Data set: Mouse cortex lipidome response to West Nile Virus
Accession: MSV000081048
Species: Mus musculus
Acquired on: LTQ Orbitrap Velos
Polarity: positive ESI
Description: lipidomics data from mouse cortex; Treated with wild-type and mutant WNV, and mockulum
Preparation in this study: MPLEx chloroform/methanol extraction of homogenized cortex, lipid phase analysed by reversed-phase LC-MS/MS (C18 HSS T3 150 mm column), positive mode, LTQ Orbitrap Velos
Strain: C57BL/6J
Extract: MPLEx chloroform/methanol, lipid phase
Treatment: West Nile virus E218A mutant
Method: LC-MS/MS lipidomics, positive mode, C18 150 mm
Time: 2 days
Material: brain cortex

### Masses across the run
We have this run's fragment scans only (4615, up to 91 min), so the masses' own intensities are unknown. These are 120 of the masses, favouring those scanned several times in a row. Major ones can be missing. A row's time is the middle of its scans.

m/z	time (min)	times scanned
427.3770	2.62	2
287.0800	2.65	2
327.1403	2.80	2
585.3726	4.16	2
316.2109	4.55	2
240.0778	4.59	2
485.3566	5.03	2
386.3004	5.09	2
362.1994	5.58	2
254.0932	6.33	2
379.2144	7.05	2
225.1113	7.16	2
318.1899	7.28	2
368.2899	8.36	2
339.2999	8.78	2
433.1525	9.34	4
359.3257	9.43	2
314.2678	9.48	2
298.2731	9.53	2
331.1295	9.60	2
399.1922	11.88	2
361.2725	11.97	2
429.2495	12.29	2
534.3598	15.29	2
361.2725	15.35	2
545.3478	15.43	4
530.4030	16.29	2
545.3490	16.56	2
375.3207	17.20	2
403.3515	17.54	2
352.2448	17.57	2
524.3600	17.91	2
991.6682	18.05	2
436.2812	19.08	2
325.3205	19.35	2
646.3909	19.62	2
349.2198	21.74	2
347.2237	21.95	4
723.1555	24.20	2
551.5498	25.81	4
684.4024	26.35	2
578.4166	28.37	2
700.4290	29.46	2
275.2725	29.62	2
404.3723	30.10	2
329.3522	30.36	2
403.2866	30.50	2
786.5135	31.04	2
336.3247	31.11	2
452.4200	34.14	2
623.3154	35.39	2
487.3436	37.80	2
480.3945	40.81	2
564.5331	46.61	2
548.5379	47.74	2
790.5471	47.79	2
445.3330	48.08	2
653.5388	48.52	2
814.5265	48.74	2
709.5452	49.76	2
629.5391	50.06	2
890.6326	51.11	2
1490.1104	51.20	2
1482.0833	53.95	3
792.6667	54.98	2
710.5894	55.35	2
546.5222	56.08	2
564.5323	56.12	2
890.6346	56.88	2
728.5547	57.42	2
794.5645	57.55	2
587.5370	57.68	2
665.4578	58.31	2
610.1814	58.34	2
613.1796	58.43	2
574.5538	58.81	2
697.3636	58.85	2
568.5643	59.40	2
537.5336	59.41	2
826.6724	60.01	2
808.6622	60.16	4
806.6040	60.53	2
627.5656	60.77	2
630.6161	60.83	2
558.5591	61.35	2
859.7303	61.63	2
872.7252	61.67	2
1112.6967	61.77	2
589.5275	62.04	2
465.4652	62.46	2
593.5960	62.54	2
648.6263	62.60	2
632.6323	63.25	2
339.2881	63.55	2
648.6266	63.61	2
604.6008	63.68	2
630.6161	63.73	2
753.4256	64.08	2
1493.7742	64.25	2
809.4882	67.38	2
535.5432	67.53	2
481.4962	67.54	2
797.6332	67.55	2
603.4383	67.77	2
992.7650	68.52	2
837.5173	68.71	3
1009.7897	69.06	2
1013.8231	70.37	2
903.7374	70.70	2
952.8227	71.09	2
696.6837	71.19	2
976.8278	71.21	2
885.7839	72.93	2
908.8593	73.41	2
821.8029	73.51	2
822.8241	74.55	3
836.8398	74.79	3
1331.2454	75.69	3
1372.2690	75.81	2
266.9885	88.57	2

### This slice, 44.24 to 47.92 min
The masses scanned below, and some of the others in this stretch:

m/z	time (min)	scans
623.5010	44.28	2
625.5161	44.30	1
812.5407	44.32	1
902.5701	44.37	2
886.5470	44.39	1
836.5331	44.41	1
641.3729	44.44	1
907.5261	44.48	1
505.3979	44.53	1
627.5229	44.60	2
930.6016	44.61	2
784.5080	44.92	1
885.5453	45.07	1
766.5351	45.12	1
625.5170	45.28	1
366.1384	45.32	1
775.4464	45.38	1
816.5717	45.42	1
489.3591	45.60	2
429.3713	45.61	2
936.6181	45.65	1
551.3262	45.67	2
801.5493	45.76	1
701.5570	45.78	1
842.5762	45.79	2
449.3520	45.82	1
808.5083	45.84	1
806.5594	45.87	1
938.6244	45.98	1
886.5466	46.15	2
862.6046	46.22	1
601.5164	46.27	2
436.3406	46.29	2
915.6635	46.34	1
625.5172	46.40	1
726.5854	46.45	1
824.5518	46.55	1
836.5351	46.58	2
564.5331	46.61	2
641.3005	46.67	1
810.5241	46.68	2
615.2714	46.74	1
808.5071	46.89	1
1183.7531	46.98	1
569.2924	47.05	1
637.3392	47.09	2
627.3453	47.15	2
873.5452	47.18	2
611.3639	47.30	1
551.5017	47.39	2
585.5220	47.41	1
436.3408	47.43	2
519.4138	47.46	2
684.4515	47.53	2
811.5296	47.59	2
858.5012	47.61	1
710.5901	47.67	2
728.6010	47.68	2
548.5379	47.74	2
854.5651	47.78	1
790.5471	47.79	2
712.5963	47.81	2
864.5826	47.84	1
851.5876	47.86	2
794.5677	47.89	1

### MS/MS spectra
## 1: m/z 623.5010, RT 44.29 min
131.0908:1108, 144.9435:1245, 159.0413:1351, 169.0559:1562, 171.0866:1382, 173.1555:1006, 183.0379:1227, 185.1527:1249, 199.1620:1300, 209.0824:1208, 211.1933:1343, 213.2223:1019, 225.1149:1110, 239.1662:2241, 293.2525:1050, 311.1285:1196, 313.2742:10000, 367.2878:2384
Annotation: The ion is C41H67O4+. This scan alone may not settle the call.

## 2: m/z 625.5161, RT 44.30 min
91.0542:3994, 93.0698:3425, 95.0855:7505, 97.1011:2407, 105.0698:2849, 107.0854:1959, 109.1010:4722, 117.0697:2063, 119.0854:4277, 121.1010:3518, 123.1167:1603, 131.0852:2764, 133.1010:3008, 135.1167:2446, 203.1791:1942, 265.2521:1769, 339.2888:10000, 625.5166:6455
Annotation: Ion C41H69O4+, likely [M+H-H2O]+ of C41H70O5; structure open. Class: Glycerolipids.
Assigned peaks: 625.5166 = precursor | 339.2888 = C21H39O3+ | 265.2521 = C18H33O+ | 203.1791 = C15H23+ | 135.1167 = C10H15+ | 133.1010 = C10H13+ | 131.0852 = C10H11+ | 123.1167 = C9H15+ | 121.1010 = C9H13+ | 119.0854 = C9H11+ | 117.0697 = C9H9+ | 109.1010 = C8H13+ | 107.0854 = C8H11+ | 105.0698 = C8H9+ | 97.1011 = C7H13+ | 95.0855 = C7H11+ | 93.0698 = C7H9+ | 91.0542 = C7H7+

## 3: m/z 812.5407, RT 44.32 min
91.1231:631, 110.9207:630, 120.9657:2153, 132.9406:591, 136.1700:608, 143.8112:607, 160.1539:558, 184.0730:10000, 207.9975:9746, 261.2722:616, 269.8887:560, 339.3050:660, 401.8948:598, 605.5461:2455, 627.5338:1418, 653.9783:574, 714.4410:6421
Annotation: Best ion formula, uncertain: C44H79NO10P+. This scan alone may not settle the call.
Assigned peaks: 627.5338 = C41H71O4+ | 339.3050 = C25H39+ | 184.0730 = C5H15NO4P+

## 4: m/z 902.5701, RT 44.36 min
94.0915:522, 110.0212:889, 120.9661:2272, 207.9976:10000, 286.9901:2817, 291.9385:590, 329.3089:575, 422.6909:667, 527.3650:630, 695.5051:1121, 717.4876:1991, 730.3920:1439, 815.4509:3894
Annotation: Best ion formula, uncertain: C47H85NO13P+. This ion alone may not settle the call.
Assigned peaks: 730.3920 = C36H61NO12P+ | 717.4876 = C35H74O12P+ | 695.5051 = C40H71O9+

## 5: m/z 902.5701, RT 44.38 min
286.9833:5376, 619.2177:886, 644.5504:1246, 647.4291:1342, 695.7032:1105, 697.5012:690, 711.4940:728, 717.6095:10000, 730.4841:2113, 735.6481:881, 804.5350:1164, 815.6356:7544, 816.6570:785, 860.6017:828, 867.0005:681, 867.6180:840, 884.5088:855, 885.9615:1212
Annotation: Best ion formula, uncertain: C47H85NO13P+. This ion alone may not settle the call.

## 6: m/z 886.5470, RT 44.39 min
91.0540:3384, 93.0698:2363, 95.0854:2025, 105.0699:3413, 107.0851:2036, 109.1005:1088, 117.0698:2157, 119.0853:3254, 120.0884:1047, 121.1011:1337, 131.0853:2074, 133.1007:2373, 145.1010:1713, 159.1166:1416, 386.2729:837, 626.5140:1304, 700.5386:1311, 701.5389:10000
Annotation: Fragments with one fitting formula: 159.1166 C12H15+, 145.1010 C11H13+, 133.1007 C10H13+, 131.0853 C10H11+, 121.1011 C9H13+, 119.0853 C9H11+, 117.0698 C9H9+, 109.1005 C8H13+, 107.0851 C8H11+, 105.0699 C8H9+, 95.0854 C7H11+, 93.0698 C7H9+, 91.0540 C7H7+.

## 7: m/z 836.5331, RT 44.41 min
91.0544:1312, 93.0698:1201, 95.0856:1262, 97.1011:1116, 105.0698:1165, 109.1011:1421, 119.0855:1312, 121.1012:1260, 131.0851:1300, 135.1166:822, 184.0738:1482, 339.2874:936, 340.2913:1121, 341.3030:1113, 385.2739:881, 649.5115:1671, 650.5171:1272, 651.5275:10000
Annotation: Fragments with one fitting formula: 135.1166 C10H15+, 131.0851 C10H11+, 121.1012 C9H13+, 119.0855 C9H11+, 109.1011 C8H13+, 105.0698 C8H9+, 97.1011 C7H13+, 95.0856 C7H11+, 93.0698 C7H9+, 91.0544 C7H7+.

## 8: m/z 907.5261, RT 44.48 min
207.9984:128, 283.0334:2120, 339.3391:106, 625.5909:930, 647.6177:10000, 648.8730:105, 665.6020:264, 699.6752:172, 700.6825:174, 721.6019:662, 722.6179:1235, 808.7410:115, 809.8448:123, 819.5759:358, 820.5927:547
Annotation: The ion is C47H81NaO13P+. This scan alone may not settle the call.

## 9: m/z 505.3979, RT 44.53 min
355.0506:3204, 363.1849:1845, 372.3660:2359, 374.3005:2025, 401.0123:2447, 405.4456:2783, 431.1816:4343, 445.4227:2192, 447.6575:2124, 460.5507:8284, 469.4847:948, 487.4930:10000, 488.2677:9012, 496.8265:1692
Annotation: Best ion formula, uncertain: C30H53N2O4+. This scan alone may not settle the call. Much of the strong signal is not assigned to this ion.

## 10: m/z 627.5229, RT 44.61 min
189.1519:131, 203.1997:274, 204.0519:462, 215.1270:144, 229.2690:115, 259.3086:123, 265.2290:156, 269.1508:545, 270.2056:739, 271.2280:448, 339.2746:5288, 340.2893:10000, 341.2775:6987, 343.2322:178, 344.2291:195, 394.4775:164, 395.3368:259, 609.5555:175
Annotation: Best ion formula, uncertain: C41H69O4+. What was isolated is the M+2 isotope of that ion.

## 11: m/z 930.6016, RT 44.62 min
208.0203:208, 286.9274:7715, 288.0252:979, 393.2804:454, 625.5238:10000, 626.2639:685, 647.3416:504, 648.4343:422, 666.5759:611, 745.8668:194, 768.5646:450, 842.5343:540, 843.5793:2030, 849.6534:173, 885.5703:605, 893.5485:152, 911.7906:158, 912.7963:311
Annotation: Best ion formula, uncertain: C49H89NO13P+. This scan alone may not settle the call.
Assigned peaks: 842.5343 = C48H77NO9P+ | 288.0252 = C10H11NO7P+

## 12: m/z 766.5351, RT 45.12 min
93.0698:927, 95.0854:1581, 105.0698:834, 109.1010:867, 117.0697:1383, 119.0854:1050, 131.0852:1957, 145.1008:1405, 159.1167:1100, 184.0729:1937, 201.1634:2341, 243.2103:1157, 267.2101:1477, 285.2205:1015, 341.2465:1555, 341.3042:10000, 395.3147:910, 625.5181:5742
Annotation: The ion is C43H77NO8P+. Class: Glycerophospholipids.
Assigned peaks: 625.5181 = C41H69O4+ | 395.3147 = C24H43O4+ | 341.3042 = C21H41O3+ | 341.2465 = C23H33O2+ | 285.2205 = C20H29O+ | 267.2101 = C20H27+ | 243.2103 = C18H27+ | 201.1634 = C15H21+ | 184.0729 = C5H15NO4P+ | 159.1167 = C12H15+ | 145.1008 = C11H13+ | 131.0852 = C10H11+ | 119.0854 = C9H11+ | 117.0697 = C9H9+ | 109.1010 = C8H13+ | 105.0698 = C8H9+ | 95.0854 = C7H11+ | 93.0698 = C7H9+

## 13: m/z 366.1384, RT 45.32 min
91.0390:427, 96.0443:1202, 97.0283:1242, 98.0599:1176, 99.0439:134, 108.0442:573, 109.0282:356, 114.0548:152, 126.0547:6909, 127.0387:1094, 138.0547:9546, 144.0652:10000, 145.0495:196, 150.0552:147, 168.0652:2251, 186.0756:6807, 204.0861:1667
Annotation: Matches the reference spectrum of Glycan Lacto-N-biose. Formula C14H25NO11, ion [M+H-H2O]+, structure C(O)C1OC(OC2C(O)C(CO)OC(O)C2NC(C)=O)C(O)C(O)C1O. Regioisomers cannot be ruled out by MS2.
Assigned peaks: 204.0861 = C8H14NO5+ | 186.0756 = C8H12NO4+ | 168.0652 = C8H10NO3+ | 144.0652 = C6H10NO3+ | 138.0547 = C7H8NO2+ | 127.0387 = C6H7O3+ | 126.0547 = C6H8NO2+ | 109.0282 = C6H5O2+ | 98.0599 = C5H8NO+ | 97.0283 = C5H5O2+ | 96.0443 = C5H6NO+ | 91.0390 = C3H7O3+

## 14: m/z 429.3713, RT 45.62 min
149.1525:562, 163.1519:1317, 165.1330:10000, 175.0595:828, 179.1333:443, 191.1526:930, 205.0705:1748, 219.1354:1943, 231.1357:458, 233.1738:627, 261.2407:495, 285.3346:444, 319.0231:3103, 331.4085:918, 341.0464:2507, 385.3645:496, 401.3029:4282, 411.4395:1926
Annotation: The ion is C29H49O2+. This scan alone may not settle the call. Much of the strong signal is not assigned to this ion.

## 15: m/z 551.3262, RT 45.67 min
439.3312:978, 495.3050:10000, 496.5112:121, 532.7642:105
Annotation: The ion is C34H48O4P+. This scan alone may not settle the call.

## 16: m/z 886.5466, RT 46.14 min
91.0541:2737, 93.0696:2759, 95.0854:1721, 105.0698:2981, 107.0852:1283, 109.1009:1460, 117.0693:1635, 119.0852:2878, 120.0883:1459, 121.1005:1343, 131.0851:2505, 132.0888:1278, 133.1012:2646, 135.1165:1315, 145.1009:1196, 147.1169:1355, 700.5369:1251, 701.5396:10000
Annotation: Fragments with one fitting formula: 147.1169 C11H15+, 145.1009 C11H13+, 135.1165 C10H15+, 133.1012 C10H13+, 131.0851 C10H11+, 121.1005 C9H13+, 119.0852 C9H11+, 117.0693 C9H9+, 109.1009 C8H13+, 107.0852 C8H11+, 105.0698 C8H9+, 95.0854 C7H11+, 93.0696 C7H9+, 91.0541 C7H7+.

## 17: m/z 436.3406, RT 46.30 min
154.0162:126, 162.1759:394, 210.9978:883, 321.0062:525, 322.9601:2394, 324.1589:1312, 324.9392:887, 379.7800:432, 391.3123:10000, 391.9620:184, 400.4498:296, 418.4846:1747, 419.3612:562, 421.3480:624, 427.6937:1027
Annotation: Best ion formula, uncertain: C26H46NO4+. This scan alone may not settle the call. Much of the strong signal is not assigned to this ion.

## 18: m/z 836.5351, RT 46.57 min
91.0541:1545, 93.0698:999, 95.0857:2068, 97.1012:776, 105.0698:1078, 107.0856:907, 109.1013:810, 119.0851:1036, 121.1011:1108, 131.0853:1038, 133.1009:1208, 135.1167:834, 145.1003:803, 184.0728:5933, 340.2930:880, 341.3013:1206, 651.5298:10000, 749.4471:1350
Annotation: The ion is C46H79NO10P+. Class: Glycerophospholipids.
Assigned peaks: 184.0728 = C5H15NO4P+ | 145.1003 = C11H13+ | 135.1167 = C10H15+ | 133.1009 = C10H13+ | 131.0853 = C10H11+ | 121.1011 = C9H13+ | 119.0851 = C9H11+ | 109.1013 = C8H13+ | 107.0856 = C8H11+ | 105.0698 = C8H9+ | 97.1012 = C7H13+ | 95.0857 = C7H11+ | 93.0698 = C7H9+ | 91.0541 = C7H7+

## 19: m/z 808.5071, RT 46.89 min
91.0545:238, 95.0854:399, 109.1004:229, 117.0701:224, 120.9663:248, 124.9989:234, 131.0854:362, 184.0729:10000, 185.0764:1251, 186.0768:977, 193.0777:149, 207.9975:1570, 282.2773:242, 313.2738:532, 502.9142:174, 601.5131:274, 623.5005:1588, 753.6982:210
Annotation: Ion C44H75NO10P+, likely [M+H]+ of C44H74NO10P; structure open. Class: Glycerophospholipids.
Assigned peaks: 313.2738 = C19H37O3+ | 184.0729 = C5H15NO4P+

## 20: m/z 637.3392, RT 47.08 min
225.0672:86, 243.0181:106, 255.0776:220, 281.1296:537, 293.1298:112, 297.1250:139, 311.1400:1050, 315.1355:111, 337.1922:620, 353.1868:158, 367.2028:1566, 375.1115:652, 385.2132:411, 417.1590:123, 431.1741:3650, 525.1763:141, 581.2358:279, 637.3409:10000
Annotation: Ranked ion formulas (unconfirmed): C34H55O7P2+, score 0.36.

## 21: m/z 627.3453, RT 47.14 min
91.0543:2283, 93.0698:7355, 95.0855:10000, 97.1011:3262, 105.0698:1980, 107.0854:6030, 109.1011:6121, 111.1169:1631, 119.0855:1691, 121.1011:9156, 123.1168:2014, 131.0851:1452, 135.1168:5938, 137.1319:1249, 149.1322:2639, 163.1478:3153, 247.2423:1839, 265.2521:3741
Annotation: Fragments with one fitting formula: 163.1478 C12H19+, 149.1322 C11H17+, 137.1319 C10H17+, 135.1168 C10H15+, 131.0851 C10H11+, 123.1168 C9H15+, 121.1011 C9H13+, 119.0855 C9H11+, 111.1169 C8H15+, 109.1011 C8H13+, 107.0854 C8H11+, 105.0698 C8H9+, 97.1011 C7H13+, 95.0855 C7H11+, 93.0698 C7H9+, 91.0543 C7H7+. Ranked ion formulas (unconfirmed): C43H47O4+, score 0.18; C31H51N2O11+, score 0.10.

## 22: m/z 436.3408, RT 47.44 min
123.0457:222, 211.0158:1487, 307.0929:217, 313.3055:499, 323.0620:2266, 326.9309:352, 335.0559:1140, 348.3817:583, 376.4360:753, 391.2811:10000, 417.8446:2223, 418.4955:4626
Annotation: Best ion formula, uncertain: C26H46NO4+. This scan alone may not settle the call.

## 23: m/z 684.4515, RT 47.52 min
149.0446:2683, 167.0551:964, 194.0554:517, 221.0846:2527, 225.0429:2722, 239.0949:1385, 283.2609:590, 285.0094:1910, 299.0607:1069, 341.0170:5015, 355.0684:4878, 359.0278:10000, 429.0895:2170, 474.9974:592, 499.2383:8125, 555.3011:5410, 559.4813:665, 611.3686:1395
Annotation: Likely siloxane background ion.

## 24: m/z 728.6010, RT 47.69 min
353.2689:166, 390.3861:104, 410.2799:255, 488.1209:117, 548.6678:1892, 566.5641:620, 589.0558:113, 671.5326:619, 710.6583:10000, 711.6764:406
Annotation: Best ion formula, uncertain: C42H82NO8+. Much of the strong signal is not assigned to this ion.

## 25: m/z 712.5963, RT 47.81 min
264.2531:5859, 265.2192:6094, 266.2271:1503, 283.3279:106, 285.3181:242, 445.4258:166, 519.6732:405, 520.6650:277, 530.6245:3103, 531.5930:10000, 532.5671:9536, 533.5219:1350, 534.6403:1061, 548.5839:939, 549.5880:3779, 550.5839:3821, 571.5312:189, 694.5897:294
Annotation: Best ion formula, uncertain: C42H80NO7+. What was isolated is the M+2 isotope of that ion.

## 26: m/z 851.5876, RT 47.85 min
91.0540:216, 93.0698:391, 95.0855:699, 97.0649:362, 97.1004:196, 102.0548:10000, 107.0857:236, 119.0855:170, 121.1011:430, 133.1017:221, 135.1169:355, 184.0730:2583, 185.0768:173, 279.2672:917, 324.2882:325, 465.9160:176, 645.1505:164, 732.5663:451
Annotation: Fragments with one fitting formula: 102.0548 C4H8NO2+, 95.0855 C7H11+.

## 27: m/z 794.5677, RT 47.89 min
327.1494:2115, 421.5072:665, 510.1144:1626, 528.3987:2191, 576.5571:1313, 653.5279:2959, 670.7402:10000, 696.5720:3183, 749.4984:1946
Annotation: Best ion formula, uncertain: C45H81NO8P+.

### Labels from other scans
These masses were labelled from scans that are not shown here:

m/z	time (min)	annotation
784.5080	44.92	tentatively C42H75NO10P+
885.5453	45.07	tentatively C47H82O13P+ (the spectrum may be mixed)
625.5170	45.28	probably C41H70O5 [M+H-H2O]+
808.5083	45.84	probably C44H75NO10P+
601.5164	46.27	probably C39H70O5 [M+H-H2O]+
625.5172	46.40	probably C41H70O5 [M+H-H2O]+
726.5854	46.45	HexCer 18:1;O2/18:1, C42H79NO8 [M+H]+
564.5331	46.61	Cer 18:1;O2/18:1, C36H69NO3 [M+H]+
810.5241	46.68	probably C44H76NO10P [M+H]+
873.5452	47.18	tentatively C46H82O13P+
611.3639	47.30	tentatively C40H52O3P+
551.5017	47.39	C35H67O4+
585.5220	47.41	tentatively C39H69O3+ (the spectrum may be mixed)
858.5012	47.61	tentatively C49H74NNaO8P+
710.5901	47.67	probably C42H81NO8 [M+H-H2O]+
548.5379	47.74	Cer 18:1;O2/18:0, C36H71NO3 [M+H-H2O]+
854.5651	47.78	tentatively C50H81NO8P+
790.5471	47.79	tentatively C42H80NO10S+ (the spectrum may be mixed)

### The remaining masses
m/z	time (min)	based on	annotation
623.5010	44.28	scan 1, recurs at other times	probably C41H67O4+ (perhaps background, or a peak's tail)
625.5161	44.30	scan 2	probably C41H70O5 [M+H-H2O]+
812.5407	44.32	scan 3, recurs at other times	tentatively C44H79NO10P+ (perhaps background, or a peak's tail)
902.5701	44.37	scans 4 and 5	tentatively C47H85NO13P+
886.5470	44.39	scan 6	unknown
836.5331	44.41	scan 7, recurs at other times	unknown (perhaps background, or a peak's tail)
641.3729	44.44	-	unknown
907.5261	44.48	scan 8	probably C47H81NaO13P+
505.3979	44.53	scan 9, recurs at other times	tentatively C30H53N2O4+ (the spectrum may be mixed) (perhaps background, or a peak's tail)
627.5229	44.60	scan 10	perhaps an isotope peak of C41H69O4+
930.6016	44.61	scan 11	tentatively C49H89NO13P+
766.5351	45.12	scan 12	C43H77NO8P+
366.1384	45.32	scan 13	putatively Glycan Lacto-N-biose or an isomer, C14H25NO11 [M+H-H2O]+
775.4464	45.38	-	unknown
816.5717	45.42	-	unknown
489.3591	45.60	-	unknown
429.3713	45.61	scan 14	probably C29H49O2+ (the spectrum may be mixed)
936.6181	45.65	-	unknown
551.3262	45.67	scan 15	probably C34H48O4P+
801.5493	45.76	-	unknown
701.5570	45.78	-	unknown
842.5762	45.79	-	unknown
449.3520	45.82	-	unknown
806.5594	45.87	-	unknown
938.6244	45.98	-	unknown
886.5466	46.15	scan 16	unknown
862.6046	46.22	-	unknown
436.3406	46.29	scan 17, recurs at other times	tentatively C26H46NO4+ (the spectrum may be mixed) (perhaps background, or a peak's tail)
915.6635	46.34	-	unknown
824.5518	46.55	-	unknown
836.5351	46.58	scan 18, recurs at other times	C46H79NO10P+ (perhaps background, or a peak's tail)
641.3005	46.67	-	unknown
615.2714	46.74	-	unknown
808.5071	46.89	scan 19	probably C44H74NO10P [M+H]+
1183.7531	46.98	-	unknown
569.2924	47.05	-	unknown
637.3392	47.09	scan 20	unknown
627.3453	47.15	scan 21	unknown
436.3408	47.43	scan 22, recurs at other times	tentatively C26H46NO4+ (perhaps background, or a peak's tail)
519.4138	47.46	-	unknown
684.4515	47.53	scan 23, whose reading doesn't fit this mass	unknown
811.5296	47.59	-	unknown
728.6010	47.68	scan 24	tentatively C42H82NO8+ (the spectrum may be mixed)
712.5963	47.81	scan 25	perhaps an isotope peak of C42H80NO7+
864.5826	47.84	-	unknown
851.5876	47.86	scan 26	unknown
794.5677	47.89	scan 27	tentatively C45H81NO8P+